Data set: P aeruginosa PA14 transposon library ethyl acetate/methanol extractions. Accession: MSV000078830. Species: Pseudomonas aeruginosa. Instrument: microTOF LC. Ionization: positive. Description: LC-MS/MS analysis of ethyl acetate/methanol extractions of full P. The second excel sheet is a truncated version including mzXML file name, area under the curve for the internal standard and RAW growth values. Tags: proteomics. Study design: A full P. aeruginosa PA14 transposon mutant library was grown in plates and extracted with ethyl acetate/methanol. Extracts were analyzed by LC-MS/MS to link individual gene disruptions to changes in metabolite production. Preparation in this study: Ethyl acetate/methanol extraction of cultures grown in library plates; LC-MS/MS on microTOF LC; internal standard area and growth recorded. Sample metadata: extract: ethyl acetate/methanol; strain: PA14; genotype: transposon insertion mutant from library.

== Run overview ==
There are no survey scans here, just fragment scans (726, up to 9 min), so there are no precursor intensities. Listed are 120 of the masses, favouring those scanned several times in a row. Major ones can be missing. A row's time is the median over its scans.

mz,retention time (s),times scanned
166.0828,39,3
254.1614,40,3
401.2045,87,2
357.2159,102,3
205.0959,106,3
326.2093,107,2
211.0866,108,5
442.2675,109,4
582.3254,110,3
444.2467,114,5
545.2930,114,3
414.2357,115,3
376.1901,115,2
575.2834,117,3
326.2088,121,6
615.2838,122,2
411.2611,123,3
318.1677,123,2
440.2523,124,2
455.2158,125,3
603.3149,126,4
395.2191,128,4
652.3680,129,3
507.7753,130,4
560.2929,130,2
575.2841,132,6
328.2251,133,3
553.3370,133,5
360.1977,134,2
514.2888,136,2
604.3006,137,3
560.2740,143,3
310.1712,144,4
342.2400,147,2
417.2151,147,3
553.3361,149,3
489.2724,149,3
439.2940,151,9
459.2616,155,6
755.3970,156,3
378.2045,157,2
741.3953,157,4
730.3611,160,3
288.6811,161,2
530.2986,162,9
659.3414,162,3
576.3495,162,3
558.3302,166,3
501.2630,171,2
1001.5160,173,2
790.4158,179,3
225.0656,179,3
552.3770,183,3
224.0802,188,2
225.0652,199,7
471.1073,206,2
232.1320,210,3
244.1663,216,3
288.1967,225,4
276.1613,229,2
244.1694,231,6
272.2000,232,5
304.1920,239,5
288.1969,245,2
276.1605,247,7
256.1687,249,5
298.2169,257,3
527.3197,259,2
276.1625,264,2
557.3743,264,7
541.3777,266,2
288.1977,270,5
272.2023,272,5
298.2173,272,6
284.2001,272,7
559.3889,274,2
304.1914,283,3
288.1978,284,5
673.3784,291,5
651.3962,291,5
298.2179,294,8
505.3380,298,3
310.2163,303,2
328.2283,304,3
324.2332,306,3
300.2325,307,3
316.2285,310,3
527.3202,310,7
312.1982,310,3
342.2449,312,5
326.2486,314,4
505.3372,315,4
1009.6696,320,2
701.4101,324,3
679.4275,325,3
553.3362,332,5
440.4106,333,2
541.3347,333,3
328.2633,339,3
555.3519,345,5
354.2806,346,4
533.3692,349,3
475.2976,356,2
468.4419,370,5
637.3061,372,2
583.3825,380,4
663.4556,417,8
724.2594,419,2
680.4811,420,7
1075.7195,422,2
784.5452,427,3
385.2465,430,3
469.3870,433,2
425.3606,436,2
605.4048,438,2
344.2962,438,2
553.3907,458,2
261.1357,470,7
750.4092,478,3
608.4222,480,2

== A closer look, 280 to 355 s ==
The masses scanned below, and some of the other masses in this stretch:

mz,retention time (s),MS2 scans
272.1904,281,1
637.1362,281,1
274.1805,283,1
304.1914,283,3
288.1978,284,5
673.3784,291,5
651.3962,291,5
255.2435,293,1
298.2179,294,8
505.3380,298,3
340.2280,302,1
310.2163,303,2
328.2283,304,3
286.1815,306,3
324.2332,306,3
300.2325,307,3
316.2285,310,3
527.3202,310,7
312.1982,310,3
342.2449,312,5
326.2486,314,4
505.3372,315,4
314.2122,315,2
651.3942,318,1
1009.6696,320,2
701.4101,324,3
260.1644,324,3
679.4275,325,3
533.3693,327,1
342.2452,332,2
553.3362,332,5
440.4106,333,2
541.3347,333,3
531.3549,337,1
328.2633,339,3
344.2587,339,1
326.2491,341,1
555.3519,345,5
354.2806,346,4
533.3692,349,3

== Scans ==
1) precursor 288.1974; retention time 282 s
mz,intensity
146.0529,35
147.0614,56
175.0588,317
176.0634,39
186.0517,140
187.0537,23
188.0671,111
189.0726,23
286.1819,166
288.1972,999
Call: Reads as calcium adduct ion (CaC17H30N+). Estimated probability 0.56.

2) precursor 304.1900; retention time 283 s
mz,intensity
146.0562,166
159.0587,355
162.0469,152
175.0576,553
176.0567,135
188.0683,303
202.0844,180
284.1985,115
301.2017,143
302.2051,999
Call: Ion formula C18H26NO3+; adduct and structure open. A better scan would help confirm this. Some main peaks are unassigned, so the spectrum may be mixed.

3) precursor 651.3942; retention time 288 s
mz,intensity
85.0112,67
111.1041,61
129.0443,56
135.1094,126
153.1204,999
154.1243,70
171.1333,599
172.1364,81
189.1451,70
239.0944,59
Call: Ion formula probably C32H59O13+. A better scan would help confirm this. Some main peaks are unassigned, so the spectrum may be mixed.

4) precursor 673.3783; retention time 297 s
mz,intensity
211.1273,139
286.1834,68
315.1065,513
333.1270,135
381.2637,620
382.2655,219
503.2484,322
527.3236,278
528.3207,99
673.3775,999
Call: Tentatively Rha-Rha-C10-C10, CCCCCCCC(CC(=O)O)OC(=O)CC(CCCCCCC)OC1OC(C)C(O)C(O)C1OC1OC(C)C(O)C(O)C1O or a related isomer (C32H58O13, [M+Na]+). Estimated probability 0.63. Class: Fatty Acyls.

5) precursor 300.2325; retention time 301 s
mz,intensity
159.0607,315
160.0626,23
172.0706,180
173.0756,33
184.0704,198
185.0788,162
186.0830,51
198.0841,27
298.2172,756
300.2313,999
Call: Ion formula probably C20H30NO+. A better scan would help confirm this.

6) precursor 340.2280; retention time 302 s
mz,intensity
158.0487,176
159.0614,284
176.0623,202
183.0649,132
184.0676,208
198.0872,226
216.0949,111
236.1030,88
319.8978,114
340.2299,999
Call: Ion formula probably C22H30NO2+. A better scan would help confirm this. Some main peaks are unassigned, so the spectrum may be mixed.

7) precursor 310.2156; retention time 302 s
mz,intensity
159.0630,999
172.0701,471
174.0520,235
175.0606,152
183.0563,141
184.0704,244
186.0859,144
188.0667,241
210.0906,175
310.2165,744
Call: Ion formula probably C21H28NO+. A better scan would help confirm this. Some main peaks are unassigned, so the spectrum may be mixed.

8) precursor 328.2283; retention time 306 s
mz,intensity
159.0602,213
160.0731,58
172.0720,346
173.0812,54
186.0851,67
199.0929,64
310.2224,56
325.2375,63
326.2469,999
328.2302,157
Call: Ion formula probably C21H30NO2+. A better scan would help confirm this. Some main peaks are unassigned, so the spectrum may be mixed.

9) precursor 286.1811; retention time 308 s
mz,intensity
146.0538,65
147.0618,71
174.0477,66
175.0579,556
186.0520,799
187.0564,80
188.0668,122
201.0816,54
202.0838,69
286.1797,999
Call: Reads as calcium adduct ion (CaC15H29NNa+). Estimated probability 0.79.

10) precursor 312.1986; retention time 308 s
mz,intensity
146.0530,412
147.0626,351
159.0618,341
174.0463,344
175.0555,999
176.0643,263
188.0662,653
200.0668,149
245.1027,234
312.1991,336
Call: Ion formula probably C20H26NO2+. A better scan would help confirm this. Some main peaks are unassigned, so the spectrum may be mixed.

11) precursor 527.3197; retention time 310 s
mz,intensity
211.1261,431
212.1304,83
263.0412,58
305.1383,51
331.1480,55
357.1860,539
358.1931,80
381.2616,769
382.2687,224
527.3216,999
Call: Likely Rha-C10-C10, CCCCCCCC(CC(=O)O)OC(=O)CC(CCCCCCC)OC1OC(C)C(O)C(O)C1O or a close isomer (C26H48O9, [M+Na]+). Estimated probability 0.77.
Fragment ions:
  527.3216: C26H48NaO9+ precursor
  381.2616: C20H38NaO5+
  357.1860: C16H30NaO7+

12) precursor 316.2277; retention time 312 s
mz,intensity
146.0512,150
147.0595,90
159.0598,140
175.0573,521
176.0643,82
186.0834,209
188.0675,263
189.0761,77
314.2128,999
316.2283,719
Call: Ion formula probably C20H30NO2+.

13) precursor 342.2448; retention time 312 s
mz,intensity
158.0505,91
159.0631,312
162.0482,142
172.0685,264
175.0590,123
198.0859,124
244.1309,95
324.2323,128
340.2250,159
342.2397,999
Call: Ion formula probably C22H32NO2+. A better scan would help confirm this.

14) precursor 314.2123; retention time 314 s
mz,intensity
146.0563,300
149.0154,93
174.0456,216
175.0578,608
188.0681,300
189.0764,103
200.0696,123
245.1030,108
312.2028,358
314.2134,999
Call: Ion formula probably C20H28NO2+. Some main peaks are unassigned, so the spectrum may be mixed.

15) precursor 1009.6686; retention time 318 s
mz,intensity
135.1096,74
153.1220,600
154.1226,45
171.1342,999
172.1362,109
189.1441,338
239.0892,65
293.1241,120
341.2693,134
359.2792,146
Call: Ion formula C52H97O18+; adduct and structure open. Another ion of the same compound would help confirm this. Some main peaks are unassigned, so the spectrum may be mixed.

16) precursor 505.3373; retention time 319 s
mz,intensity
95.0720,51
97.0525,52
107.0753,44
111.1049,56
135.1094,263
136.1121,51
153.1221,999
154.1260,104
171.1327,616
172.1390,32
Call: Comes out with scan 11, and together they fit one molecule, C26H48O9, as [M+Na]+ there and [M+H]+ here. The ion is then C26H49O9+.

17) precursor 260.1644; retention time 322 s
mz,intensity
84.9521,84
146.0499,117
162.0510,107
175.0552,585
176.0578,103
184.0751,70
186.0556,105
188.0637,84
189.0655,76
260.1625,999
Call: Ion formula probably C16H22NO2+. A better scan would help confirm this. Some main peaks are unassigned, so the spectrum may be mixed.

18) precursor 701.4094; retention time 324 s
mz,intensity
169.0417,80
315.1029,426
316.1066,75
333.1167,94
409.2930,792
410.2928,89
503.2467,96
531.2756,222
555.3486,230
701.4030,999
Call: Tentatively CCCCCCCCCC(CC(=O)O)OC(=O)CC(CCCCCCC)OC1OC(C)C(O)C(O)C1OC1OC(C)C(O)C(O)C1O or a related isomer (C34H62O13, [M+Na]+). Estimated probability 0.52.
Possible structures for C34H62O13 [M+Na]+ (probability):
  CCCCCCCCCC(CC(=O)O)OC(=O)CC(CCCCCCC)OC1OC(C)C(O)C(O)C1OC1OC(C)C(O)C(O)C1O 0.38
  not listed 0.62
Fragment ions:
  701.4030: C34H62NaO13+ precursor
  555.3486: C28H52NaO9+

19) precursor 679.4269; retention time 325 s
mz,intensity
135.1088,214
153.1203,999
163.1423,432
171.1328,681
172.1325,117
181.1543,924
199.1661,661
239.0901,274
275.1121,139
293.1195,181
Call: Appears at about the same time as scan 18, and the two masses fit one molecule, C34H62O13, as [M+Na]+ there and [M+H]+ here. The ion is then C34H63O13+.

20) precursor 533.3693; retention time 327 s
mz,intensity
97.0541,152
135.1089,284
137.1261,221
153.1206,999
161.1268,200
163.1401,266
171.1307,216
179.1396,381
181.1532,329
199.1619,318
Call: Ion formula probably C28H53O9+. A better scan would help confirm this. Some main peaks are unassigned, so the spectrum may be mixed.

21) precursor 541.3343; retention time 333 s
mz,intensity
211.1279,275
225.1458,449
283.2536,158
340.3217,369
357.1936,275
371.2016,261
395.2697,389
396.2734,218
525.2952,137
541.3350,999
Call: Ion formula C27H50NaO9+; adduct and structure open. A better scan would help confirm this.

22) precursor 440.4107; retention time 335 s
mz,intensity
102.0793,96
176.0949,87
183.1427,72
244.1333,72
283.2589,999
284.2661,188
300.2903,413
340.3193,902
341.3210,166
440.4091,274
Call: Likely formula C27H53NO3 ([M+H]+, ion C27H54NO3+).

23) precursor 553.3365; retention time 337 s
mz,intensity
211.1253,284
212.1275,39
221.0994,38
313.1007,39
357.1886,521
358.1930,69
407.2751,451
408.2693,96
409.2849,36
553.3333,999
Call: Likely formula C28H50O9 ([M+Na]+, ion C28H50NaO9+). A better scan would help confirm this. Estimated probability 0.90.
Possible structures for C28H50O9 [M+Na]+ (probability):
  CCCCCCC=CCC(CC(=O)OC(CCCCCCC)CC(=O)O)OC1OC(C)C(O)C(O)C1O 0.16
  CCCCCCCC=CC(CC(=O)O)OC(=O)CC(CCCCCCC)OC1OC(C)C(O)C(O)C1O (in silico) 0.05
  not listed 0.79
Fragment ions:
  553.3333: C28H50NaO9+ precursor
  407.2751: C22H40NaO5+
  221.0994: C9H17O6+

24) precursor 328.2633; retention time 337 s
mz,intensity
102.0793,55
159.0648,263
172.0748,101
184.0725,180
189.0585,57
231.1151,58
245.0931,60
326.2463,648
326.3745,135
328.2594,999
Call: Ion formula probably C22H34NO+. A better scan would help confirm this.

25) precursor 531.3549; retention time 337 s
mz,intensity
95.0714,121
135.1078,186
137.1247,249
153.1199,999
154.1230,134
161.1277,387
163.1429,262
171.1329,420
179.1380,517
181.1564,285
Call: Appears at about the same time as scan 23, and the two masses fit one molecule, C28H50O9, as [M+Na]+ there and [M+H]+ here. The ion is then C28H51O9+.

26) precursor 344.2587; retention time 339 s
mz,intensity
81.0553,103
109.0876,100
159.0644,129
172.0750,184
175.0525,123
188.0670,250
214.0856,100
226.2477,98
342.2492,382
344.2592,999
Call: Ion formula probably C22H34NO2+. A better scan would help confirm this.

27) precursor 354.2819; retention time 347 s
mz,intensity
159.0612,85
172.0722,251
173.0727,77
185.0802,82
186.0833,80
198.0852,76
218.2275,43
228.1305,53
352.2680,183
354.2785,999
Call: Ion formula probably C24H36NO+. A better scan would help confirm this.

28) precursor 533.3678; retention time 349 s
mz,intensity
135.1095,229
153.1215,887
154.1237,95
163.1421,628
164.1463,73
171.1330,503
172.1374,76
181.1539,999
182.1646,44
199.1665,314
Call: Ion formula probably C28H53O9+. A better scan would help confirm this. Some main peaks are unassigned, so the spectrum may be mixed.

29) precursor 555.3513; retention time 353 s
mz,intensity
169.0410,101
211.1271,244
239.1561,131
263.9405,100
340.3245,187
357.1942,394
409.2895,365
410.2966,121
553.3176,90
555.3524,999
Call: Ion formula probably C28H52NaO9+. A better scan would help confirm this.

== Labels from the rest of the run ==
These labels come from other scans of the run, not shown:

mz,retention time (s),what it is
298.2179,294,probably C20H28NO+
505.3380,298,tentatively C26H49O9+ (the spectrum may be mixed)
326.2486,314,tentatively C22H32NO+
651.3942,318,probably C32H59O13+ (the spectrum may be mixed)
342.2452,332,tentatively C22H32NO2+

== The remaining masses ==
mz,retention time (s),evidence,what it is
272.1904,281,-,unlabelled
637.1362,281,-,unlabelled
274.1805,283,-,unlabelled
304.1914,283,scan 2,probably C18H26NO3+ (the spectrum may be mixed)
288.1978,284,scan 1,probably a calcium adduct ion
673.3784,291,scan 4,"tentatively Rha-Rha-C10-C10 or an isomer, C32H58O13 [M+Na]+"
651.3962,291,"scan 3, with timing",probably [M+H]+ of the molecule that gives 673.3784 (tentatively Rha-Rha-C10-C10 or an isomer)
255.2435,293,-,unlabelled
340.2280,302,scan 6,tentatively C22H30NO2+ (the spectrum may be mixed)
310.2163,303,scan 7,tentatively C21H28NO+ (the spectrum may be mixed)
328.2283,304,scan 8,tentatively C21H30NO2+ (the spectrum may be mixed)
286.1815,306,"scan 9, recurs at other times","probably a calcium adduct ion (perhaps background, or a peak's tail)"
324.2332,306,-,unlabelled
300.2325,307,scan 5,tentatively C20H30NO+
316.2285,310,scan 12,tentatively C20H30NO2+
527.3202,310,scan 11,"likely Rha-C10-C10 or an isomer, C26H48O9 [M+Na]+"
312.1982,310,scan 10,tentatively C20H26NO2+ (the spectrum may be mixed)
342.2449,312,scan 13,tentatively C22H32NO2+
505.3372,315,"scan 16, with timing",probably [M+H]+ of the molecule that gives 527.3202 (likely Rha-C10-C10 or an isomer)
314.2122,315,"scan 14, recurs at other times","tentatively C20H28NO2+ (the spectrum may be mixed) (perhaps background, or a peak's tail)"
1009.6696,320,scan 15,probably C52H97O18+ (the spectrum may be mixed)
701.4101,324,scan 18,"tentatively CCCCCCCCCC(CC(=O)O)OC(=O)CC(CCCCCCC)OC1OC(C)C(O)C(O)C1OC1OC(C)C(O)C(O)C1O or an isomer, C34H62O13 [M+Na]+"
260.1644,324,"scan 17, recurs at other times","tentatively C16H22NO2+ (the spectrum may be mixed) (perhaps background, or a peak's tail)"
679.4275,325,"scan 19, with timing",probably [M+H]+ of the molecule that gives 701.4101 (C34H62O13)
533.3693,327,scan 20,tentatively C28H53O9+ (the spectrum may be mixed)
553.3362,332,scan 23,probably C28H50O9 [M+Na]+
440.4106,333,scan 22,probably C27H53NO3 [M+H]+
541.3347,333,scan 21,probably C27H50NaO9+
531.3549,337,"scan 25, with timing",probably [M+H]+ of the molecule that gives 553.3362 (C28H50O9)
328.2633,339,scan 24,tentatively C22H34NO+
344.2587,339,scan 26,tentatively C22H34NO2+
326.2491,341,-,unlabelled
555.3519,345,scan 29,tentatively C28H52NaO9+
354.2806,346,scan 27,tentatively C24H36NO+
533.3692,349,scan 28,tentatively C28H53O9+ (the spectrum may be mixed)

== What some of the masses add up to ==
- At 291 s, 2 masses probably come from one molecule, tentatively Rha-Rha-C10-C10 or an isomer (C32H58O13): 673.3784 [M+Na]+ and 651.3962 [M+H]+.
- At 310 s, 2 masses probably come from one molecule, likely Rha-C10-C10 or an isomer (C26H48O9): 527.3202 [M+Na]+ and 505.3372 [M+H]+.
- At 324 s, 2 masses probably come from one molecule, tentatively CCCCCCCCCC(CC(=O)O)OC(=O)CC(CCCCCCC)OC1OC(C)C(O)C(O)C1OC1OC(C)C(O)C(O)C1O or an isomer (C34H62O13): 701.4101 [M+Na]+ and 679.4275 [M+H]+.
- At 332 s, 2 masses probably come from one molecule, C28H50O9: 553.3362 [M+Na]+ and 531.3549 [M+H]+.